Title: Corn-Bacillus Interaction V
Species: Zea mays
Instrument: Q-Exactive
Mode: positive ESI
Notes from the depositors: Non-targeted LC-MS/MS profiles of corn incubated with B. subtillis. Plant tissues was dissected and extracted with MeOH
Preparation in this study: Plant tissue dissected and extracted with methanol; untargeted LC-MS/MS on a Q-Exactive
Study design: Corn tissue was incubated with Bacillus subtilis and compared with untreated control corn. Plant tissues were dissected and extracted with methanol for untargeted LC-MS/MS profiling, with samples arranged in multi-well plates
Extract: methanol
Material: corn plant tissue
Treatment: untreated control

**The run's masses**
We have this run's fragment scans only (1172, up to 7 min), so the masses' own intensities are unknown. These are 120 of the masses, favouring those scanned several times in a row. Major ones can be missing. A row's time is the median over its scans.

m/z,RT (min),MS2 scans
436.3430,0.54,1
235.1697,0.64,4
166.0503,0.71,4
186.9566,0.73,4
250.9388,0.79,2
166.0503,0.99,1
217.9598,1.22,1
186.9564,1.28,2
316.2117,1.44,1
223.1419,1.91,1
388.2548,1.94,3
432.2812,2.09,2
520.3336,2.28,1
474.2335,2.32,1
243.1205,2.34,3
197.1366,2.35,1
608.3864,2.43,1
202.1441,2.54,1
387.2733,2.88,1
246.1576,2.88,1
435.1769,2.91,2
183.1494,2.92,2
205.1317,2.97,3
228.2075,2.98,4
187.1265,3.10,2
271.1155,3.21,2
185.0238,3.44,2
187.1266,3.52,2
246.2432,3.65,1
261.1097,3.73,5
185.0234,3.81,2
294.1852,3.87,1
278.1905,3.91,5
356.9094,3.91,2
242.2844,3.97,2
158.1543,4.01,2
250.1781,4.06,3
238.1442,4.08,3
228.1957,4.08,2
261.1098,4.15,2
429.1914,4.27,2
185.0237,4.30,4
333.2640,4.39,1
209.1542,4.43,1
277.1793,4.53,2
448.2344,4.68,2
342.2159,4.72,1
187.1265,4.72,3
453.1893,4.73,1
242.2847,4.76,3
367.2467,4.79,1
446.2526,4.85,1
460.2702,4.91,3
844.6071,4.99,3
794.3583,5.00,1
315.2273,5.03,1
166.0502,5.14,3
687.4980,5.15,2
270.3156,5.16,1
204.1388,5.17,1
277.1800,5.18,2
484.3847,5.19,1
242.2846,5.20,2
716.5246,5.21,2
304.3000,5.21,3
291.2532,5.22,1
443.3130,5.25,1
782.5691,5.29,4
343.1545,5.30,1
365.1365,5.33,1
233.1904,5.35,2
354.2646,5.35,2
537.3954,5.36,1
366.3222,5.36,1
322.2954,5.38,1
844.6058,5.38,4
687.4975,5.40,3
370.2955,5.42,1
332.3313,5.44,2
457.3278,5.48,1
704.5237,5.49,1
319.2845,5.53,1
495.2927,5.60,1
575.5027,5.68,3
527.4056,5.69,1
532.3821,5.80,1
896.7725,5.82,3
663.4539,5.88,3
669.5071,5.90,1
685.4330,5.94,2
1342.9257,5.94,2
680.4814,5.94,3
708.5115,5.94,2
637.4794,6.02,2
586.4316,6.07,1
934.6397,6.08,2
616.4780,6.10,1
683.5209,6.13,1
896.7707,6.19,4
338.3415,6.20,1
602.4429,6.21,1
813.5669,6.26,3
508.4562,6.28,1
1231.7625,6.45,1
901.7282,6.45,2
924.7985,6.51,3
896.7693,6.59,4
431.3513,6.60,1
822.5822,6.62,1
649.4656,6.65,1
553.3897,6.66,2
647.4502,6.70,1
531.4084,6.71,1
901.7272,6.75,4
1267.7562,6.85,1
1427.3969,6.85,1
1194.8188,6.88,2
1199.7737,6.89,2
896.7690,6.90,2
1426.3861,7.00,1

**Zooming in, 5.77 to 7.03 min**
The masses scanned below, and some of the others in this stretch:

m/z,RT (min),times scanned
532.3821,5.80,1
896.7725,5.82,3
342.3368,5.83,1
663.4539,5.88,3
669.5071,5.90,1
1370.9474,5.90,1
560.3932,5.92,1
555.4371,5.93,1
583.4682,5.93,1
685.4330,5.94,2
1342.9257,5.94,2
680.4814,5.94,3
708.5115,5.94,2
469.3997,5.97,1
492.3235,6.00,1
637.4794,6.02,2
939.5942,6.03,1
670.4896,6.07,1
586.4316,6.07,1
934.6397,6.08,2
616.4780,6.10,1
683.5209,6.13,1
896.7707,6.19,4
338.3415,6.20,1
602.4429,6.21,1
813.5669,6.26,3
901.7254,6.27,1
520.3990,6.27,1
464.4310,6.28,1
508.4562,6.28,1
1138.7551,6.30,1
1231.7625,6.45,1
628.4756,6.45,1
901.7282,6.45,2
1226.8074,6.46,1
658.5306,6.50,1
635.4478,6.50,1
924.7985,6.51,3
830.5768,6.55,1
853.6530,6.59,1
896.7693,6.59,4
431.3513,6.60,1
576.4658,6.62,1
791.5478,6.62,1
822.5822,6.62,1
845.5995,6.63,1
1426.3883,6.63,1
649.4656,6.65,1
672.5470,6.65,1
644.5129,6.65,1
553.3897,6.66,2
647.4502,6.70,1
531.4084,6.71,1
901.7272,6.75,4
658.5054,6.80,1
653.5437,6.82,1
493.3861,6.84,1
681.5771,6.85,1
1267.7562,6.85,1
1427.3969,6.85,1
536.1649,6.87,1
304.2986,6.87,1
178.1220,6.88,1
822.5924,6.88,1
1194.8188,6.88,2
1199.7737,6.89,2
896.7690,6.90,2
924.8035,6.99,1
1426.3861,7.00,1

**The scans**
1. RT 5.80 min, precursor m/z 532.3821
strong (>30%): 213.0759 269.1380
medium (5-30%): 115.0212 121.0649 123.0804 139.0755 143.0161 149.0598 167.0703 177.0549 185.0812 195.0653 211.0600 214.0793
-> Ion formula probably C26H55NNaO8+. Another ion of the same compound would help confirm this. Estimated probability 0.65.
Annotated peaks: 121.0649 C8H9O+ | 123.0804 C8H11O+ | 139.0755 C8H11O2+ | 149.0598 C9H9O2+ | 167.0703 C9H11O3+ | 177.0549 C10H9O3+ | 185.0812 C9H13O4+ | 195.0653 C10H11O4+ | 213.0759 C10H13O5+

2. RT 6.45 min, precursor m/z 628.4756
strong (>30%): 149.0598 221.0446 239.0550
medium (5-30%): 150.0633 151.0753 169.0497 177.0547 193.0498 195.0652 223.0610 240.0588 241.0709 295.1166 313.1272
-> Ion formula probably C35H66NO8+. Estimated probability 0.64.
Annotated peaks: 149.0598 C9H9O2+ | 151.0753 C9H11O2+ | 169.0497 C8H9O4+ | 177.0547 C10H9O3+ | 193.0498 C10H9O4+ | 195.0652 C10H11O4+ | 221.0446 C11H9O5+ | 223.0610 C11H11O5+ | 239.0550 C11H11O6+ | 241.0709 C11H13O6+ | 295.1166 C15H19O6+ | 313.1272 C15H21O7+

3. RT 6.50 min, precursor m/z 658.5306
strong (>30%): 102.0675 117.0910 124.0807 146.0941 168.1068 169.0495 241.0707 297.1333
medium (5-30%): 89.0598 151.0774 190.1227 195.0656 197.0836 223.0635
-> Ion formula probably C37H72NO8+. Another ion of the same compound would help confirm this. Estimated probability 0.51.
Annotated peaks: 117.0910 C6H13O2+ | 169.0495 C8H9O4+ | 190.1227 C12H16NO+ | 195.0656 C10H11O4+ | 241.0707 C11H13O6+ | 297.1333 C15H21O6+

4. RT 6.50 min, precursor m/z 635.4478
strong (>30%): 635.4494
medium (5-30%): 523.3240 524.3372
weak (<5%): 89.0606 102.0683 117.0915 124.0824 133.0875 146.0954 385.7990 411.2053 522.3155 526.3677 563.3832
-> Ion C35H64NaO8+, likely [M+Na]+ of C35H64O8; structure open. This scan alone may not settle the call. Estimated probability 0.71.
Annotated peaks: 117.0915 C6H13O2+ | 523.3240 C27H48NaO8+ (loss of C8H16) | 635.4494 precursor

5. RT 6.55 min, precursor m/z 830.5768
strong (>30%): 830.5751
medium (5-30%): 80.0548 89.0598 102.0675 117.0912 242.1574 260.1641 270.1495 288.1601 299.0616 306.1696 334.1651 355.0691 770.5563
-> Neutral losses: C2H4O2 to 770.5563. No formula scored well. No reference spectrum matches.

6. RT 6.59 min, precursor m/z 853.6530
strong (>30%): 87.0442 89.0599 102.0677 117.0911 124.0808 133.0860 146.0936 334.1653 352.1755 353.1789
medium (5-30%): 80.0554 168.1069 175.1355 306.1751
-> No formula scored well. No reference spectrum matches.

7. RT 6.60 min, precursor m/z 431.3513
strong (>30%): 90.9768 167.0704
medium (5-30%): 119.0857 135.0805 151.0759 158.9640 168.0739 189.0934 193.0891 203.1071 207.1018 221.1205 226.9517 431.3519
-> Ion formula probably C28H47O3+. Estimated probability 0.78.
Chance of each structure for C28H46O3 [M+H]+: CC(=CCC1=C(O)C(C)=C(C)C(=O)C1=O)CCCC(C)CCCC(C)CCCC(C)C (14%) | CC1=C(C)C2=C(CCC(C)(CCCC(C)CCCC(C)CCCC(C)C)O2)C(=O)C1=O (12%) | something else (74%)
Annotated peaks: 119.0857 C9H11+ | 135.0805 C9H11O+ | 151.0759 C9H11O2+ | 167.0704 C9H11O3+ | 203.1071 C13H15O2+ | 207.1018 C12H15O3+ | 431.3519 precursor

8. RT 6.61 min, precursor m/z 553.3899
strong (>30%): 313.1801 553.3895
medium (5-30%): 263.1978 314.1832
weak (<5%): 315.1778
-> Ion C30H58NaO5S+, likely [M+Na]+ of C30H58O5S; structure open. Estimated probability 0.71.
Chance of each structure for C30H58O5S [M+Na]+: Didodecyl 3,3'-sulphinylbispropionate, CCCCCCCCCCCCOC(=O)CC[S+]([O-])CCC(=O)OCCCCCCCCCCCC (37%) | something else (63%)
Annotated peaks: 263.1978 C15H28NaO2+ | 313.1801 C15H30NaO3S+ | 553.3895 precursor

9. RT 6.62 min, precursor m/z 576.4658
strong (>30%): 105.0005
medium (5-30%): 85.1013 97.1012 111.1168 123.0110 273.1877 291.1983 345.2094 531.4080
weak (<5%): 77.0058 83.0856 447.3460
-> Ion C32H66NO5S+, likely [M+NH4]+ of C32H62O5S; structure open. Estimated probability 0.81.
Chance of each structure for C32H62O5S [M+NH4]+: CCCCCCCCCCCCCCOC(=O)CCS(=O)CCC(=O)OCCCCCCCCCCCC (in silico) (19%) | something else (81%)
Annotated peaks: 77.0058 C2H5OS+ | 83.0856 C6H11+ | 85.1013 C6H13+ | 97.1012 C7H13+ | 105.0005 C3H5O2S+ | 111.1168 C8H15+ | 123.0110 C3H7O3S+ | 531.4080 C30H59O5S+ (loss of C2H7N)

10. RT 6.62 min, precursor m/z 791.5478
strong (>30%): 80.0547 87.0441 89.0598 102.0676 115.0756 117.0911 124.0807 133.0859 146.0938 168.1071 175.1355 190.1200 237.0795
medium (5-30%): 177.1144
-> No formula scored well. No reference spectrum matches.

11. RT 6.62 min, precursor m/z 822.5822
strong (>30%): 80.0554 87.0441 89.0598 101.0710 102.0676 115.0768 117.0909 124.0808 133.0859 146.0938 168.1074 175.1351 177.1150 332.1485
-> No formula scored well. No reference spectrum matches.

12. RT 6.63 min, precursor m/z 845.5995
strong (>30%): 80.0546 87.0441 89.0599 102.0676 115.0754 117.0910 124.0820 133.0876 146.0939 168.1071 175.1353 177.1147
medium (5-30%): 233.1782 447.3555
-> No formula scored well. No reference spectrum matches.

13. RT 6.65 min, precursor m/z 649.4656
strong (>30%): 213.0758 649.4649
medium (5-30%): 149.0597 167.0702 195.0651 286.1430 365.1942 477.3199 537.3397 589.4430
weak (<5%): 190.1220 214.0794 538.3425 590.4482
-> Ion C36H66NaO8+, likely [M+Na]+ of C36H66O8; structure open. Estimated probability 0.83. Class: Carboxylic acids and derivatives. This scan alone may not settle the call.
Annotated peaks: 149.0597 C9H9O2+ | 167.0702 C9H11O3+ | 195.0651 C10H11O4+ | 213.0758 C10H13O5+ | 365.1942 C18H30NaO6+ | 477.3199 C26H46NaO6+ (loss of C10H20O2) | 537.3397 C28H50NaO8+ (loss of C8H16) | 589.4430 C34H62NaO6+ (loss of C2H4O2) | 649.4649 precursor

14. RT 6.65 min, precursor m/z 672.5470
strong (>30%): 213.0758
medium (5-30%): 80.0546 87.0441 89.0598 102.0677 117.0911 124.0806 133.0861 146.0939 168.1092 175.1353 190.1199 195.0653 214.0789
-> No formula scored well. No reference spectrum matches.

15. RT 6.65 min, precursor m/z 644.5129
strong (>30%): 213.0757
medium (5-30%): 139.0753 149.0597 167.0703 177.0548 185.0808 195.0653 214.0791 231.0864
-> Comes out with scan 13, and together they fit one molecule, C36H66O8, as [M+Na]+ there and [M+NH4]+ here. That would make the ion C36H70NO8+.
Annotated peaks: 139.0753 C8H11O2+ | 149.0597 C9H9O2+ | 167.0703 C9H11O3+ | 177.0548 C10H9O3+ | 185.0808 C9H13O4+ | 195.0653 C10H11O4+ | 213.0757 C10H13O5+ | 231.0864 C10H15O6+

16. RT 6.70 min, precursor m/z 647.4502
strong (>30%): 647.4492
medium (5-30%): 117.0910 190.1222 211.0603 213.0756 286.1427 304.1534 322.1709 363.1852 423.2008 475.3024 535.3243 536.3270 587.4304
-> Ion C36H64NaO8+, likely [M+Na]+ of C36H64O8; structure open. This scan alone may not settle the call. Estimated probability 0.78.
Annotated peaks: 117.0910 C6H13O2+ | 211.0603 C10H11O5+ | 423.2008 C20H32NaO8+ | 475.3024 C26H44NaO6+ (loss of C10H20O2) | 535.3243 C28H48NaO8+ (loss of C8H16) | 647.4492 precursor

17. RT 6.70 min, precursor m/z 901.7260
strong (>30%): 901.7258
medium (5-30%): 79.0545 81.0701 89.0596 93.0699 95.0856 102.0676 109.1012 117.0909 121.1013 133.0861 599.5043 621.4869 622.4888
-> Ion formula probably C57H98NaO6+.
Annotated peaks: 79.0545 C6H7+ | 81.0701 C6H9+ | 93.0699 C7H9+ | 95.0856 C7H11+ | 109.1012 C8H13+ | 117.0909 C6H13O2+ | 121.1013 C9H13+ | 901.7258 precursor

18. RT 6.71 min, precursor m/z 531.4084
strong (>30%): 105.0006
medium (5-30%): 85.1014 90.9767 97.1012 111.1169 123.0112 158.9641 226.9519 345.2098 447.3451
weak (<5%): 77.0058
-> Elutes with scan 8, and the two masses fit one molecule, C30H58O5S, as [M+Na]+ there and [M+H]+ here. Level 3: C30H58O5S | [M+H]+ | CCCCCCCCCCCCOC(=O)CCSCCC(=O)OCCCCCCC(O)CCCCC or isomer Chain, branch and double-bond positions are not determined.
Annotated peaks: 77.0058 C2H5OS+ | 85.1014 C6H13+ | 97.1012 C7H13+ | 105.0006 C3H5O2S+ | 111.1169 C8H15+ | 123.0112 C3H7O3S+ | 345.2098 C18H33O4S+ (loss of C12H26O)

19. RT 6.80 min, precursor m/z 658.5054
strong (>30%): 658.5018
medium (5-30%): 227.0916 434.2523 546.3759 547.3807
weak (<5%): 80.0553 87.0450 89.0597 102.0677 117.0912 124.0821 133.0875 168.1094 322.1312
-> No formula scored well. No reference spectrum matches.

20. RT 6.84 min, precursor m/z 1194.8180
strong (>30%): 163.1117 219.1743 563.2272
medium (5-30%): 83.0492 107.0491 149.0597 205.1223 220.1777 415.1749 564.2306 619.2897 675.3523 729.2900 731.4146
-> Likely Antioxidant 1010, CC(C)(C)c1cc(CCC(=O)OCC(COC(=O)CCc2cc(C(C)(C)C)c(O)c(C(C)(C)C)c2)(COC(=O)CCc2cc(C(C)(C)C)c(O)c(C(C)(C)C)c2)COC(=O)CCc2cc(C(C)(C)C)c(O)c(C(C)(C)C)c2)cc(C(C)(C)C)c1O (C73H108O12, [M+NH4]+). Estimated probability 0.84.
Chance of each structure for C73H108O12 [M+NH4]+: Antioxidant 1010, CC(C)(C)c1cc(CCC(=O)OCC(COC(=O)CCc2cc(C(C)(C)C)c(O)c(C(C)(C)C)c2)(COC(=O)CCc2cc(C(C)(C)C)c(O)c(C(C)(C)C)c2)COC(=O)CCc2cc(C(C)(C)C)c(O)c(C(C)(C)C)c2)cc(C(C)(C)C)c1O (84%) | something else (16%)
Annotated peaks: 83.0492 C5H7O+ | 107.0491 C7H7O+ hydroxybenzyl | 149.0597 C9H9O2+ | 163.1117 C11H15O+ | 205.1223 C13H17O2+ | 219.1743 C15H23O+ | 415.1749 C23H27O7+ | 675.3523 C40H51O9+ | 729.2900 C41H45O12+ | 731.4146 C44H59O9+

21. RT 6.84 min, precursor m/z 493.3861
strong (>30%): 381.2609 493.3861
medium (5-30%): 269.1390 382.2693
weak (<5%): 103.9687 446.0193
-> Ion C28H54NaO5+, likely [M+Na]+ of C28H54O5; structure open. Estimated probability 0.83.
Chance of each structure for C28H54O5 [M+Na]+: 2-ethylhexyl 6-[6-(2-ethylhexoxy)-6-oxohexoxy]hexanoate, CCCCC(CC)COC(=O)CCCCCOCCCCCC(=O)OCC(CC)CCCC (21%) | CCCCC(CC)COC(=O)CC(OCC(CC)CCCC)C(=O)OCC(CC)CCCC (in silico) (3%) | something else (76%)
Annotated peaks: 381.2609 C20H38NaO5+ (loss of C8H16) | 493.3861 precursor

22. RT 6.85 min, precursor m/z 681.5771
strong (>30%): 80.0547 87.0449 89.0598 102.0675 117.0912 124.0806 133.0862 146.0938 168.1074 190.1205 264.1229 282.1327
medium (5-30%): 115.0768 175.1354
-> No formula scored well. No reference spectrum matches.

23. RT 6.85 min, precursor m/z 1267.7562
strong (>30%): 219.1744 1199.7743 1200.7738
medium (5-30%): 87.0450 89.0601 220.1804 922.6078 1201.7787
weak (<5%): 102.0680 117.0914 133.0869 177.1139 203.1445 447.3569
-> No formula scored well. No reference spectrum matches.

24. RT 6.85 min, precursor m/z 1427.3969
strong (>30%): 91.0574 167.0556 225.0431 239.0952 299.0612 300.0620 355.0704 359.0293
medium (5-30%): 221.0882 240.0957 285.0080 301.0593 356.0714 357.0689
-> Reads as siloxane background ion. Estimated probability 0.95.

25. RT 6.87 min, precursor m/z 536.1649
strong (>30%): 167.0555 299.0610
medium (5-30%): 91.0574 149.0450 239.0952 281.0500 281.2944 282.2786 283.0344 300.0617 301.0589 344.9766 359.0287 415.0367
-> Reads as siloxane background ion. Estimated probability 0.95.

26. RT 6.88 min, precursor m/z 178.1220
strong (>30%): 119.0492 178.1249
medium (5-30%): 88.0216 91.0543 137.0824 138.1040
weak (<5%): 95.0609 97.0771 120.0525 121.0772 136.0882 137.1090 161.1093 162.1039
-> Neutral losses: C3H9N to 119.0492. Candidate ion formulas, none certain: C11H16NO+, score 0.54. The first would be C11H15NO as [M+H]+. If C11H16NO+: peaks explained: 119.0492 C8H7O+, 91.0543 C7H7+. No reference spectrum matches.

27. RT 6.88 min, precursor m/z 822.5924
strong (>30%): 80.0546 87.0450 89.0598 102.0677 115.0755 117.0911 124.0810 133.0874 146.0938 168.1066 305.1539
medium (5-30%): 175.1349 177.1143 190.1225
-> No formula scored well. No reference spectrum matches.

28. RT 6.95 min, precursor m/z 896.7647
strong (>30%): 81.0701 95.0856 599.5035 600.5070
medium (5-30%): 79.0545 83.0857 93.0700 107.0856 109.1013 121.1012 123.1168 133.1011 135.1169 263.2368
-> Ion C57H102NO6+, likely [M+NH4]+ of C57H98O6; structure open. This scan alone may not settle the call. Estimated probability 0.84.
Annotated peaks: 79.0545 C6H7+ | 81.0701 C6H9+ | 83.0857 C6H11+ | 93.0700 C7H9+ | 95.0856 C7H11+ | 107.0856 C8H11+ | 109.1013 C8H13+ | 121.1012 C9H13+ | 123.1168 C9H15+ | 133.1011 C10H13+ | 135.1169 C10H15+ | 263.2368 C18H31O+ | 599.5035 C39H67O4+

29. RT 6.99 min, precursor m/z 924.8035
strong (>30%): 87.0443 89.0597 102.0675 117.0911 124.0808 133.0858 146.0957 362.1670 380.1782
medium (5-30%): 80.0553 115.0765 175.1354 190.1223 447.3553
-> Ion formula probably C59H106NO6+. Estimated probability 0.56.
Annotated peaks: 87.0443 C4H7O2+ | 115.0765 C6H11O2+ | 117.0911 C6H13O2+ | 190.1223 C12H16NO+

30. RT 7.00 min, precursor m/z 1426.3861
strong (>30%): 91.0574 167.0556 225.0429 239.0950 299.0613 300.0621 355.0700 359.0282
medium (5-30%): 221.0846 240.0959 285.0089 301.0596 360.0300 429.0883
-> Reads as siloxane background ion. Estimated probability 0.95.

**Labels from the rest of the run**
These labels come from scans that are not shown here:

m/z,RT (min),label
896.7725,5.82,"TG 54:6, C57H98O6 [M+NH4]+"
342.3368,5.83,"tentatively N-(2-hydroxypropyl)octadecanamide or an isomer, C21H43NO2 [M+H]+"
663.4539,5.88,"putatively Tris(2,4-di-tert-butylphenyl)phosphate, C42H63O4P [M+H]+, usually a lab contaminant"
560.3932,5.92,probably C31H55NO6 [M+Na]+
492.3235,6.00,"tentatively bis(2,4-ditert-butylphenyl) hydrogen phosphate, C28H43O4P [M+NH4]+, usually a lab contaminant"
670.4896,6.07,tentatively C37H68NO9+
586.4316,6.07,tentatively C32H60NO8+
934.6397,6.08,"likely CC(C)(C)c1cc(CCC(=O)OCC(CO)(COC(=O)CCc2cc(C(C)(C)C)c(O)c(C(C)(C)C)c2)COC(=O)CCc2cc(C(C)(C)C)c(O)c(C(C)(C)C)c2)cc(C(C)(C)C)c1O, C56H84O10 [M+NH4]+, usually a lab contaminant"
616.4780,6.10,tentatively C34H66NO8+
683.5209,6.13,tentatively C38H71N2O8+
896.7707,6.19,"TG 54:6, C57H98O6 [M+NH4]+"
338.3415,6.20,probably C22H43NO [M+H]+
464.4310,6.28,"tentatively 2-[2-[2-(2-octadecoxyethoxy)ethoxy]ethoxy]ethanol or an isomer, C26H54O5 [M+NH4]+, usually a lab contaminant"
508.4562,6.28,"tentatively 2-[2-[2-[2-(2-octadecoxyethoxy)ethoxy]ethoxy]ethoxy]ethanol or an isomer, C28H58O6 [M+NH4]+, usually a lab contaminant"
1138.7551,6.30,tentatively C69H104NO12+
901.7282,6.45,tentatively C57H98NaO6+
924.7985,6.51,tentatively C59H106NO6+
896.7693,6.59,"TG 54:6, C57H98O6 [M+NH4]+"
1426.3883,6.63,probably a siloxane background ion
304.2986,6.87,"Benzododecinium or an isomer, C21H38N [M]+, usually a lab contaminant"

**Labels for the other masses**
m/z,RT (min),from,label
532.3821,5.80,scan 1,tentatively C26H55NNaO8+
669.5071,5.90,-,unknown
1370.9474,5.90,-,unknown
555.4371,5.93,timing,probably [M+NH4]+ of the molecule that gives 560.3932 (C31H55NO6)
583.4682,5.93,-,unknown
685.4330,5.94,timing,"probably [M+Na]+ of the molecule that gives 663.4539 (putatively Tris(2,4-di-tert-butylphenyl)phosphate), usually a lab contaminant"
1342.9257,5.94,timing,"probably [2M+NH4]+ of the molecule that gives 663.4539 (putatively Tris(2,4-di-tert-butylphenyl)phosphate), usually a lab contaminant"
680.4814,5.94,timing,"probably [M+NH4]+ of the molecule that gives 663.4539 (putatively Tris(2,4-di-tert-butylphenyl)phosphate), usually a lab contaminant"
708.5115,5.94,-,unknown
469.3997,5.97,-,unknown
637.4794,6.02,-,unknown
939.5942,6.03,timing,"probably [M+Na]+ of the molecule that gives 934.6397 (C56H84O10), usually a lab contaminant"
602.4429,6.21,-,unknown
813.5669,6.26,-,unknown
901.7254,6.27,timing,probably [M+Na]+ of the molecule that gives 896.7707 (TG 54:6)
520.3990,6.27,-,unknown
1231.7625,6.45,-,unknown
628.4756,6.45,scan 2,tentatively C35H66NO8+
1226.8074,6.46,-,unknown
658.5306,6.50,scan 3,tentatively C37H72NO8+
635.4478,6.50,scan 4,probably C35H64O8 [M+Na]+
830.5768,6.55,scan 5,unknown
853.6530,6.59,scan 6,unknown
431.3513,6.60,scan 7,tentatively C28H47O3+
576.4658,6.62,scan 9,probably C32H62O5S [M+NH4]+
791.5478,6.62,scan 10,unknown
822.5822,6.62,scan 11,unknown
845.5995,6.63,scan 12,unknown
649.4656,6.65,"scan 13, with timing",probably [M+Na]+ of the molecule that gives 644.5129 (C36H66O8)
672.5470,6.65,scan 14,unknown
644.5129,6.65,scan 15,probably C36H66O8 [M+NH4]+
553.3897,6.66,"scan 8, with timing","probably [M+Na]+ of the molecule that gives 531.4084 (tentatively CCCCCCCCCCCCOC(=O)CCSCCC(=O)OCCCCCCC(O)CCCCC or an isomer), usually a lab contaminant"
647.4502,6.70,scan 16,probably C36H64O8 [M+Na]+
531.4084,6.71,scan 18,"tentatively CCCCCCCCCCCCOC(=O)CCSCCC(=O)OCCCCCCC(O)CCCCC or an isomer, C30H58O5S [M+H]+, usually a lab contaminant"
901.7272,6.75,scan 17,tentatively C57H98NaO6+
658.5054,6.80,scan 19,unknown
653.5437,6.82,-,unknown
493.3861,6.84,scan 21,probably C28H54O5 [M+Na]+
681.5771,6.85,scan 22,unknown
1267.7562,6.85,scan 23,unknown
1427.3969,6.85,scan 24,probably a siloxane background ion
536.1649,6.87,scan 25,probably a siloxane background ion
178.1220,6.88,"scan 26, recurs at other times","unknown (perhaps background, or a peak's tail)"
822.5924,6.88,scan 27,unknown
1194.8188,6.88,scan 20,"likely Antioxidant 1010, C73H108O12 [M+NH4]+, usually a lab contaminant"
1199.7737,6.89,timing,"probably [M+Na]+ of the molecule that gives 1194.8188 (likely Antioxidant 1010), usually a lab contaminant"
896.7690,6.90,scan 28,probably C57H98O6 [M+NH4]+
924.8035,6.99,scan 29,tentatively C59H106NO6+
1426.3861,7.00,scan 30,probably a siloxane background ion

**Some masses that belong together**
- At 5.88 min, 4 masses probably come from one molecule, putatively Tris(2,4-di-tert-butylphenyl)phosphate (C42H63O4P), usually a lab contaminant: 663.4539 [M+H]+, 685.4330 [M+Na]+, 680.4814 [M+NH4]+ and 1342.9257 [2M+NH4]+.
- At 5.92 min, 2 masses probably come from one molecule, C31H55NO6: 560.3932 [M+Na]+ and 555.4371 [M+NH4]+.
- At 6.08 min, 2 masses probably come from one molecule, likely CC(C)(C)c1cc(CCC(=O)OCC(CO)(COC(=O)CCc2cc(C(C)(C)C)c(O)c(C(C)(C)C)c2)COC(=O)CCc2cc(C(C)(C)C)c(O)c(C(C)(C)C)c2)cc(C(C)(C)C)c1O (C56H84O10), usually a lab contaminant: 934.6397 [M+NH4]+ and 939.5942 [M+Na]+.
- At 6.19 min, 2 masses probably come from one molecule, TG 54:6 (C57H98O6): 896.7707 [M+NH4]+ and 901.7254 [M+Na]+.
- At 6.65 min, 2 masses probably come from one molecule, C36H66O8: 644.5129 [M+NH4]+ and 649.4656 [M+Na]+.
- At 6.71 min, 2 masses probably come from one molecule, tentatively CCCCCCCCCCCCOC(=O)CCSCCC(=O)OCCCCCCC(O)CCCCC or an isomer (C30H58O5S), usually a lab contaminant: 531.4084 [M+H]+ and 553.3897 [M+Na]+.
- At 6.88 min, 2 masses probably come from one molecule, likely Antioxidant 1010 (C73H108O12), usually a lab contaminant: 1194.8188 [M+NH4]+ and 1199.7737 [M+Na]+.